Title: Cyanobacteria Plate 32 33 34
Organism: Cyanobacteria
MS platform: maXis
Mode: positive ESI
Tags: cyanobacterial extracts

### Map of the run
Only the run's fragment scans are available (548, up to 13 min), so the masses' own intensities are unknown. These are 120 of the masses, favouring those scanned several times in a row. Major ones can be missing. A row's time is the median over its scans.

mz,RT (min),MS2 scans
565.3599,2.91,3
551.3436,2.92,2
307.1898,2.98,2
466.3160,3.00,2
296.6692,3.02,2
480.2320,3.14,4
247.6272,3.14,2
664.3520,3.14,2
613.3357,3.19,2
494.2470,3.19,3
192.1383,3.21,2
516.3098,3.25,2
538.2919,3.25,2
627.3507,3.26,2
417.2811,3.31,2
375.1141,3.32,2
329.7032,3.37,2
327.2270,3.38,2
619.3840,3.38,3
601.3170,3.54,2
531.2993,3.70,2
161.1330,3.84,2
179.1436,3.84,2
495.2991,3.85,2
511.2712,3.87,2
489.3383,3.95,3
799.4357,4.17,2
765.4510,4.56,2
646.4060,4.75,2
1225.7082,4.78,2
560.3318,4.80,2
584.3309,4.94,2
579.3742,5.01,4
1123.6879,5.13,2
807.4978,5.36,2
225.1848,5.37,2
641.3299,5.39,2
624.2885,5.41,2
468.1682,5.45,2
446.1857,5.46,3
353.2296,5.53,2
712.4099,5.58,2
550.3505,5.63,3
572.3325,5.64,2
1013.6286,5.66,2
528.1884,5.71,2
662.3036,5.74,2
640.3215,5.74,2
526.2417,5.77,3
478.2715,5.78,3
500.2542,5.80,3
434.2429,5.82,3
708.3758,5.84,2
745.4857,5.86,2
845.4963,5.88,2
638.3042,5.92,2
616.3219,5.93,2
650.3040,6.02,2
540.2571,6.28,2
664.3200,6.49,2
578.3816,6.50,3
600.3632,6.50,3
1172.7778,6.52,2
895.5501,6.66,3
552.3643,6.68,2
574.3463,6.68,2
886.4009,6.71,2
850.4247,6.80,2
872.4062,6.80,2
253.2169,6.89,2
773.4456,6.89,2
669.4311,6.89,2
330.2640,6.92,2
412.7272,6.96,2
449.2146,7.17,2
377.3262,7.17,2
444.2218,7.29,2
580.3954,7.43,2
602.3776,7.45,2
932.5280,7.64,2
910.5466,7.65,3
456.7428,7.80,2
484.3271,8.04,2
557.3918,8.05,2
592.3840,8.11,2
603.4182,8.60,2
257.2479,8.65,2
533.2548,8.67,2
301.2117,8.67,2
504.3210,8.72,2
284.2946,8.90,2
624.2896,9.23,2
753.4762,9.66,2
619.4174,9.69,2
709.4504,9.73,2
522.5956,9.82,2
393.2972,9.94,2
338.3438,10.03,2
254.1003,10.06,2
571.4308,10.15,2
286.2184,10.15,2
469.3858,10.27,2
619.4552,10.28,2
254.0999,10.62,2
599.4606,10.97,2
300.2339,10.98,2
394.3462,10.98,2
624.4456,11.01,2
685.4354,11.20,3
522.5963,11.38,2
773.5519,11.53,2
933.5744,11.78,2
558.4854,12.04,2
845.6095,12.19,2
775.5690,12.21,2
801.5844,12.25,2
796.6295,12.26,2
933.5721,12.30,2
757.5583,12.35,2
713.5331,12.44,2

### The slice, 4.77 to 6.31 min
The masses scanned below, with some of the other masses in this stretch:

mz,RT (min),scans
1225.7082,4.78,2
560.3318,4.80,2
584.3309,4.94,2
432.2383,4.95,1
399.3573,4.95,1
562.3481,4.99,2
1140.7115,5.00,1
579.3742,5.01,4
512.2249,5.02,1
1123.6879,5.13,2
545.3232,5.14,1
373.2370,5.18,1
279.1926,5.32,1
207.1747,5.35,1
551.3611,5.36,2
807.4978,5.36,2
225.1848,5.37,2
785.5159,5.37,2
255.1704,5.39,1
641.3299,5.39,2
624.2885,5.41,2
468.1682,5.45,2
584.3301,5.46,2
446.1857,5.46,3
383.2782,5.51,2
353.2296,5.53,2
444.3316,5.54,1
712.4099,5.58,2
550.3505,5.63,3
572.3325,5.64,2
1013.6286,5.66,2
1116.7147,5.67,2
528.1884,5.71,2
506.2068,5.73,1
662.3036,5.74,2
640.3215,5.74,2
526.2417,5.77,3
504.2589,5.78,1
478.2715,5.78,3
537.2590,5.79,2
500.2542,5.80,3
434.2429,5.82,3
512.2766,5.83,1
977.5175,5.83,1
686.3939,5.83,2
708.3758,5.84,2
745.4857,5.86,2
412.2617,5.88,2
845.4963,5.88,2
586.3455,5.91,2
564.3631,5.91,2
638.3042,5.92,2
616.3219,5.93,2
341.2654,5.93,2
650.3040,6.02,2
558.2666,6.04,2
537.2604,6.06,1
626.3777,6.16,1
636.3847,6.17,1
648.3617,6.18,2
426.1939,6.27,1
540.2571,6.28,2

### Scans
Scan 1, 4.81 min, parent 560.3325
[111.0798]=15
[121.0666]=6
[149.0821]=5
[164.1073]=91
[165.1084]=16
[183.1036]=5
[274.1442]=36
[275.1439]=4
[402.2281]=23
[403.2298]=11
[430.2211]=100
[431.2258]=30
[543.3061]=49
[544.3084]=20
Precursor loses NH3 to 543.3061. Small ions: 164.1073 C10H14NO+. Formula candidates: C28H47N3NaO7+ 0.20. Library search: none.

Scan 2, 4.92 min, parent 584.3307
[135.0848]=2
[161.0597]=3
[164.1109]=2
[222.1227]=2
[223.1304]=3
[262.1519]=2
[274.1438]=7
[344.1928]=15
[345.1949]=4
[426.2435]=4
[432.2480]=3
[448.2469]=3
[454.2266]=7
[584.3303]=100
Best ion formula, uncertain: C30H47N3NaO7+. Confidence 0.74.
Peak assignments: 584.3303 precursor; 344.1928 C17H27N3NaO3+; 274.1438 C16H20NO3+; 262.1519 C12H21N3NaO2+; 223.1304 C11H20NaO3+; 161.0597 C10H9O2+

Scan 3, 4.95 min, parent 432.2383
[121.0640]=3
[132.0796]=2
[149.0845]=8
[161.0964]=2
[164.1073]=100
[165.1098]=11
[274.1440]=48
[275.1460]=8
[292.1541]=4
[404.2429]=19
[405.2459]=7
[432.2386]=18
Precursor loses CO to 404.2429. Small ions: 164.1073 C10H14NO+. No confident formula. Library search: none.

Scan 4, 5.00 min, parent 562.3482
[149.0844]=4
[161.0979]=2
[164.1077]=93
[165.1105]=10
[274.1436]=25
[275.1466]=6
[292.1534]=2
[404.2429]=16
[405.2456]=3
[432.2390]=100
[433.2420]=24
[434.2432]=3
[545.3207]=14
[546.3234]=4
Precursor loses NH3 to 545.3207. Small ions: 164.1077 C10H14NO+. Formula candidates: C28H49N3NaO7+ 0.15. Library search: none.

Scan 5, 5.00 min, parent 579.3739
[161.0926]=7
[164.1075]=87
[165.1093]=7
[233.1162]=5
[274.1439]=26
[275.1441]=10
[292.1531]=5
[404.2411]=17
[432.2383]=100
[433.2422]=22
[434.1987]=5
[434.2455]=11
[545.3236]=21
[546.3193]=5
Best ion formula, uncertain: C30H51N4O7+. Confidence 0.51.
Peak assignments: 432.2383 C24H34NO6+; 292.1531 C16H22NO4+; 275.1441 C20H19O+; 274.1439 C16H20NO3+; 233.1162 C14H17O3+; 164.1075 C10H14NO+; 161.0926 C6H13N2O3+

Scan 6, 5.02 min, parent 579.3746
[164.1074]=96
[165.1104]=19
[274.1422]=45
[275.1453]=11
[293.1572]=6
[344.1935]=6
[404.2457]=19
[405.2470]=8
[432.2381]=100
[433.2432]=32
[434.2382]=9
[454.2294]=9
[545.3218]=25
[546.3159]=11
Best ion formula, uncertain: C30H51N4O7+. Confidence 0.51.
Peak assignments: 432.2381 C24H34NO6+; 404.2457 C23H34NO5+; 164.1074 C10H14NO+

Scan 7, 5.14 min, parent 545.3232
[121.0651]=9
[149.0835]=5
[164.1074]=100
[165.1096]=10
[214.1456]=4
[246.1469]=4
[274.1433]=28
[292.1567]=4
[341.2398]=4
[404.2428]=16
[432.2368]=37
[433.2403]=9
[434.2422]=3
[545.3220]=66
Small ions: 164.1074 C10H14NO+, 121.0651 C8H9O+. No confident formula. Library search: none.

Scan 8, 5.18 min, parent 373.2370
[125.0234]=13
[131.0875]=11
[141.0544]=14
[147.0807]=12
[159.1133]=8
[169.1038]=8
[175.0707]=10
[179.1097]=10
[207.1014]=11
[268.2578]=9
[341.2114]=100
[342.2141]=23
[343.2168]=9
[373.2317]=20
Precursor loses CH4O to 341.2114. No confident formula. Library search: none.

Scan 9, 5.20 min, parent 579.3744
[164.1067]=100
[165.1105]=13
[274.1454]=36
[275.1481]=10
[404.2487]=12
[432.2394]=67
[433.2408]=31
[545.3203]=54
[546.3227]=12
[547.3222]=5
Best ion formula, uncertain: C30H51N4O7+. Confidence 0.51.
Peak assignments: 432.2394 C24H34NO6+; 274.1454 C16H20NO3+; 164.1067 C10H14NO+

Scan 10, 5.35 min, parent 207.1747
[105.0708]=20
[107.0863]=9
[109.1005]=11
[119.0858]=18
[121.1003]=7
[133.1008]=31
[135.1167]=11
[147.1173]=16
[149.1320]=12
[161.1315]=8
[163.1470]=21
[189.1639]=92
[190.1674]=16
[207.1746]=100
Ion formula C14H23O+; adduct and structure open. Confidence 1.00.
Peak assignments: 207.1746 precursor; 189.1639 C14H21+ (H2O lost); 163.1470 C12H19+ (C2H4O lost); 161.1315 C12H17+ (C2H6O lost); 149.1320 C11H17+ (C3H6O lost); 147.1173 C11H15+ (C3H8O lost); 135.1167 C10H15+ (C4H8O lost); 133.1008 C10H13+ (C4H10O lost); 121.1003 C9H13+ (C5H10O lost); 119.0858 C9H11+ (C5H12O lost); 109.1005 C8H13+ (C6H10O lost); 107.0863 C8H11+; 105.0708 C8H9+

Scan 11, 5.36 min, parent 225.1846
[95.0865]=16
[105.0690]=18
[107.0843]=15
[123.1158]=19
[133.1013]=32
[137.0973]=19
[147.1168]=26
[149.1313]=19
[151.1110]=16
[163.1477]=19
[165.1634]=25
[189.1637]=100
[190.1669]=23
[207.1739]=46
C14H25O2+; most likely C14H24O2 as [M+H]+. No structure assigned. Confidence 0.80.
Peak assignments: 207.1739 C14H23O+ (H2O lost); 189.1637 C14H21+ (2 H2O lost); 165.1634 C12H21+ (C2H4O2 lost); 163.1477 C12H19+ (C2H6O2 lost); 151.1110 C10H15O+ (C4H10O lost); 149.1313 C11H17+ (C3H8O2 lost); 147.1168 C11H15+; 123.1158 C9H15+; 105.0690 C8H9+; 95.0865 C7H11+

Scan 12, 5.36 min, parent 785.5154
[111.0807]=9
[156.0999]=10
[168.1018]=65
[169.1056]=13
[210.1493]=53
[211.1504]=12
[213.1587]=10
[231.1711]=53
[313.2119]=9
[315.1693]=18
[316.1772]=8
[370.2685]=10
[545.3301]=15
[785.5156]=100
Small ions: 111.0807 C7H11O+. No confident formula. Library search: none.

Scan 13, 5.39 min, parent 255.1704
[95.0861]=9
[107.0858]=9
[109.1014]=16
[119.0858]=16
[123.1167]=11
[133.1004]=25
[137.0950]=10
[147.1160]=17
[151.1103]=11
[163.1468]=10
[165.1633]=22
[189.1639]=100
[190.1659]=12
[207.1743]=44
Small ions: 165.1633 C12H21+, 133.1004 C10H13+, 123.1167 C9H15+, 119.0858 C9H11+, 109.1014 C8H13+, 107.0858 C8H11+, 95.0861 C7H11+. No confident formula. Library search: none.

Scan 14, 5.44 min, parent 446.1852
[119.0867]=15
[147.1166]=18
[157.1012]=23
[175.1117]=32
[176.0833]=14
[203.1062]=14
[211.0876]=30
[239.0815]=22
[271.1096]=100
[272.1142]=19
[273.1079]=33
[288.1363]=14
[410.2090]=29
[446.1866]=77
Precursor loses HCl to 410.2090. Small ions: 157.1012 C12H13+, 147.1166 C11H15+. No confident formula. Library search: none.

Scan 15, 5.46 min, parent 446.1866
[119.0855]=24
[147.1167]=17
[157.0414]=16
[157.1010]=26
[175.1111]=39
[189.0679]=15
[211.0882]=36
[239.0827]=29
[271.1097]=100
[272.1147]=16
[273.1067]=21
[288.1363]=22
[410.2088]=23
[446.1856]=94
Precursor loses HCl to 410.2088. Small ions: 157.1010 C12H13+, 147.1167 C11H15+, 119.0855 C9H11+. No confident formula. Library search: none.

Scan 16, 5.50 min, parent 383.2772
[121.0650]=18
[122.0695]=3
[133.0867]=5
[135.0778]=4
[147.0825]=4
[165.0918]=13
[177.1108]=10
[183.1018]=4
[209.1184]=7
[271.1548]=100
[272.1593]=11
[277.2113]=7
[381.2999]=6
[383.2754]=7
Tentatively Triton X-45(n=4), CC(C)(C)CC(C)(C)c1ccc(OCCOCCOCCOCCO)cc1 (C22H38O5, [M+H]+). Confidence 0.70.
Peak assignments: 383.2754 precursor; 271.1548 C14H23O5+; 209.1184 C12H17O3+; 165.0918 C10H13O2+; 121.0650 C8H9O+
Candidates for C22H38O5 [M+H]+, with the chance of each: Triton X-45(n=4), CC(C)(C)CC(C)(C)c1ccc(OCCOCCOCCOCCO)cc1 (0.70); CCCCCC(C)(C)c1ccc(OCCOCCOCCOCCO)cc1 (0.04); none of these (0.26)

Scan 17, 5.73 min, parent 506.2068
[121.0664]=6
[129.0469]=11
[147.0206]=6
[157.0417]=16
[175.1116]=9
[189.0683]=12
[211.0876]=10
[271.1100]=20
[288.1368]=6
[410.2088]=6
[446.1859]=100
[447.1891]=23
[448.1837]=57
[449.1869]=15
Precursor loses C2H4O2 to 446.1859. No confident formula. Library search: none.

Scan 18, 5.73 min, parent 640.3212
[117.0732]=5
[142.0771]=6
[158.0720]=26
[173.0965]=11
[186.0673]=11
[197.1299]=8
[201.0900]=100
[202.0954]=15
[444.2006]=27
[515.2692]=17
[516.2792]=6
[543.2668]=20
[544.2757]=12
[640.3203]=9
Best ion formula, uncertain: C34H46N3O9+. Confidence 0.63.
Peak assignments: 640.3203 precursor; 544.2757 C29H40N2O8+•; 543.2668 C29H39N2O8+ (C5H7NO lost); 515.2692 C32H37NO5+•; 444.2006 C24H30NO7+; 201.0900 C13H13O2+; 173.0965 C12H13O+; 158.0720 C9H8N3+

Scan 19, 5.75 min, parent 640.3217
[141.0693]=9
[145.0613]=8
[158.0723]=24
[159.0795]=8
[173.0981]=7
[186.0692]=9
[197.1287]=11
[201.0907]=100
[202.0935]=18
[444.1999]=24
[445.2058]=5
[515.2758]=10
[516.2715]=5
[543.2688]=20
Best ion formula, uncertain: C34H46N3O9+. Confidence 0.63.
Peak assignments: 543.2688 C29H39N2O8+ (C5H7NO lost); 201.0907 C13H13O2+; 197.1287 C10H17N2O2+; 159.0795 C11H11O+; 158.0723 C11H10O+•; 145.0613 C5H9N2O3+; 141.0693 C11H9+

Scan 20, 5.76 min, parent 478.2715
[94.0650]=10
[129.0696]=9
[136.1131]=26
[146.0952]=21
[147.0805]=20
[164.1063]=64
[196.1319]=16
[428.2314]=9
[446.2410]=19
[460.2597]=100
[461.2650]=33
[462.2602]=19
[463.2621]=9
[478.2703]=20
Precursor loses H2O to 460.2597. Small ions: 136.1131 C9H14N+, 129.0696 C10H9+, 94.0650 C6H8N+. No confident formula. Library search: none.

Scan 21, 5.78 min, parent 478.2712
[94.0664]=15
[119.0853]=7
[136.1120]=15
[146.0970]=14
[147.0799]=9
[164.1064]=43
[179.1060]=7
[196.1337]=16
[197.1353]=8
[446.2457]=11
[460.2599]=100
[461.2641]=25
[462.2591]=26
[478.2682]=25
Precursor loses H2O to 460.2599, CH4O to 446.2457. Small ions: 146.0970 C10H12N+, 136.1120 C9H14N+, 119.0853 C9H11+. No confident formula. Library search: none.

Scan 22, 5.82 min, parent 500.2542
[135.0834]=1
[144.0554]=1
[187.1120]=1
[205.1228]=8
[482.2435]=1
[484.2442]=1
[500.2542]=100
Precursor loses H2O to 482.2435. Formula candidates: C30H34N3O4+ 0.52. Top candidate: [M+H]+ of C30H33N3O4. Under C30H34N3O4+: assigned product ions: 482.2435 C30H32N3O3+, 205.1228 C13H17O2+, 187.1120 C13H15O+, 144.0554 C8H6N3+. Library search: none.

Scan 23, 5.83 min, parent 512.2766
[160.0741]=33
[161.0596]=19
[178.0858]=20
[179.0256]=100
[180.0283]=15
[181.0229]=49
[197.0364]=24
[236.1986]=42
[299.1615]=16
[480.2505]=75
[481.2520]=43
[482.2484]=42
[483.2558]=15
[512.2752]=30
Precursor loses CH4O to 480.2505. No confident formula. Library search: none.

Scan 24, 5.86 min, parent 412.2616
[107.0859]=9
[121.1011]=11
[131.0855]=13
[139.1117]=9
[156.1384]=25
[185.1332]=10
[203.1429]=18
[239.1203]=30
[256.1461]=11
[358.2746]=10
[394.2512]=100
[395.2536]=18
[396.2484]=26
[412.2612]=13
Precursor loses H2O to 394.2512. Small ions: 131.0855 C10H11+, 121.1011 C9H13+, 107.0859 C8H11+. Formula candidates: C22H39NO4P+ 0.31. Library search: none.

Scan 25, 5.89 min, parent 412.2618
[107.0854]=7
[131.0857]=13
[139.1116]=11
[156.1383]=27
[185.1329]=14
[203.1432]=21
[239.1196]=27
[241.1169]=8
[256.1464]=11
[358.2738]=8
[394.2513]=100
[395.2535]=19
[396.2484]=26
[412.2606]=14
Precursor loses H2O to 394.2513. Small ions: 131.0857 C10H11+, 107.0854 C8H11+. Formula candidates: C23H39ClNO3+ 0.10. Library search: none.

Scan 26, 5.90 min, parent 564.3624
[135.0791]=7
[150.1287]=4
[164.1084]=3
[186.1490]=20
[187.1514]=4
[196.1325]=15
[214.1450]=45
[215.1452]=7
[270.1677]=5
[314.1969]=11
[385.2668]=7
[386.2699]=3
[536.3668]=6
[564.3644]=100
Precursor loses CO to 536.3668. Small ions: 150.1287 C10H16N+. No confident formula. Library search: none.

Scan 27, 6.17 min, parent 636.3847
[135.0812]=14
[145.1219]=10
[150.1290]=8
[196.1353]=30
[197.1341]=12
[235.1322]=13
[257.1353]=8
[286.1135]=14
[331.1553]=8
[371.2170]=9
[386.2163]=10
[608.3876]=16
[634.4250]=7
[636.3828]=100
Precursor loses CO to 608.3876. Small ions: 135.0812 C9H11O+. No confident formula. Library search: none.

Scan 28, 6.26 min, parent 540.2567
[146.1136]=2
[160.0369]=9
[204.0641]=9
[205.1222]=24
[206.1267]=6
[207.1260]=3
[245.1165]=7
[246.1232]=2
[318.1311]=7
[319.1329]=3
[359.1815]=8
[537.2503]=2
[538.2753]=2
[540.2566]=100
Formula candidates: C28H39NNaO8+ 0.12. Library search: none.

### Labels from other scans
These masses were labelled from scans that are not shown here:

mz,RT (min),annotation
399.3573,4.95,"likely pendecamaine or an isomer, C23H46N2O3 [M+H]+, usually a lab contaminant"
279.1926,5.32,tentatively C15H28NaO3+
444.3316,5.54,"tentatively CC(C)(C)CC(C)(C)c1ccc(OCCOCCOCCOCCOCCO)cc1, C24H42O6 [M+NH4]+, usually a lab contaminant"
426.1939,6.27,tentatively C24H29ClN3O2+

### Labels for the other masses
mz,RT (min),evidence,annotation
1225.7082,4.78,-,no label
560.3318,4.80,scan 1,no label
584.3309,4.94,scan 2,tentatively C30H47N3NaO7+
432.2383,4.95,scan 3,no label
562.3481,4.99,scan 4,no label
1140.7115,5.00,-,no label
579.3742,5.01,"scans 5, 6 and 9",tentatively C30H51N4O7+
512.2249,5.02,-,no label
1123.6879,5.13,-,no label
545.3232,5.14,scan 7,no label
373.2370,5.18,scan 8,no label
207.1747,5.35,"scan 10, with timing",probably [M+H-H2O]+ of the molecule that gives 225.1848 (C14H24O2)
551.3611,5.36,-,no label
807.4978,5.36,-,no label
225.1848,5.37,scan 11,probably C14H24O2 [M+H]+
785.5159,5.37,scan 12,no label
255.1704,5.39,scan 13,no label
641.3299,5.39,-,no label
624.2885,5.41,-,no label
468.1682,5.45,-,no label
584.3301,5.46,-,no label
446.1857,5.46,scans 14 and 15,no label
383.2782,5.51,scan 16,"tentatively Triton X-45(n=4), C22H38O5 [M+H]+, usually a lab contaminant"
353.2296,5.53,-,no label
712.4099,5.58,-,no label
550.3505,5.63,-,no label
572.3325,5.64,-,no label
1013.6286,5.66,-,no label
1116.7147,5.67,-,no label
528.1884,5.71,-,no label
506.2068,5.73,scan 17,no label
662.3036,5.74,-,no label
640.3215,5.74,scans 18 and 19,tentatively C34H46N3O9+
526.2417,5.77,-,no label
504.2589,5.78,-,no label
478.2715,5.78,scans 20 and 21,no label
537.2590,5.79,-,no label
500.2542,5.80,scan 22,no label
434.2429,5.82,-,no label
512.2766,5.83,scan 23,no label
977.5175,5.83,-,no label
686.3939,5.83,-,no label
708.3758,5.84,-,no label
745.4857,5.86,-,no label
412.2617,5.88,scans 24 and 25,no label
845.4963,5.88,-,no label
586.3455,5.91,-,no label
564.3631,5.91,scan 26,no label
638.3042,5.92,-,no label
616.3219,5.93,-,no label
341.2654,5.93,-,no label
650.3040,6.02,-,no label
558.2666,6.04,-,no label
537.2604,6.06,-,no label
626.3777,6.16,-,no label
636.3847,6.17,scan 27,no label
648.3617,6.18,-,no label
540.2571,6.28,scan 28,no label

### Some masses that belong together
- At 5.37 min, 2 masses probably come from one molecule, C14H24O2: 225.1848 [M+H]+ and 207.1747 [M+H-H2O]+.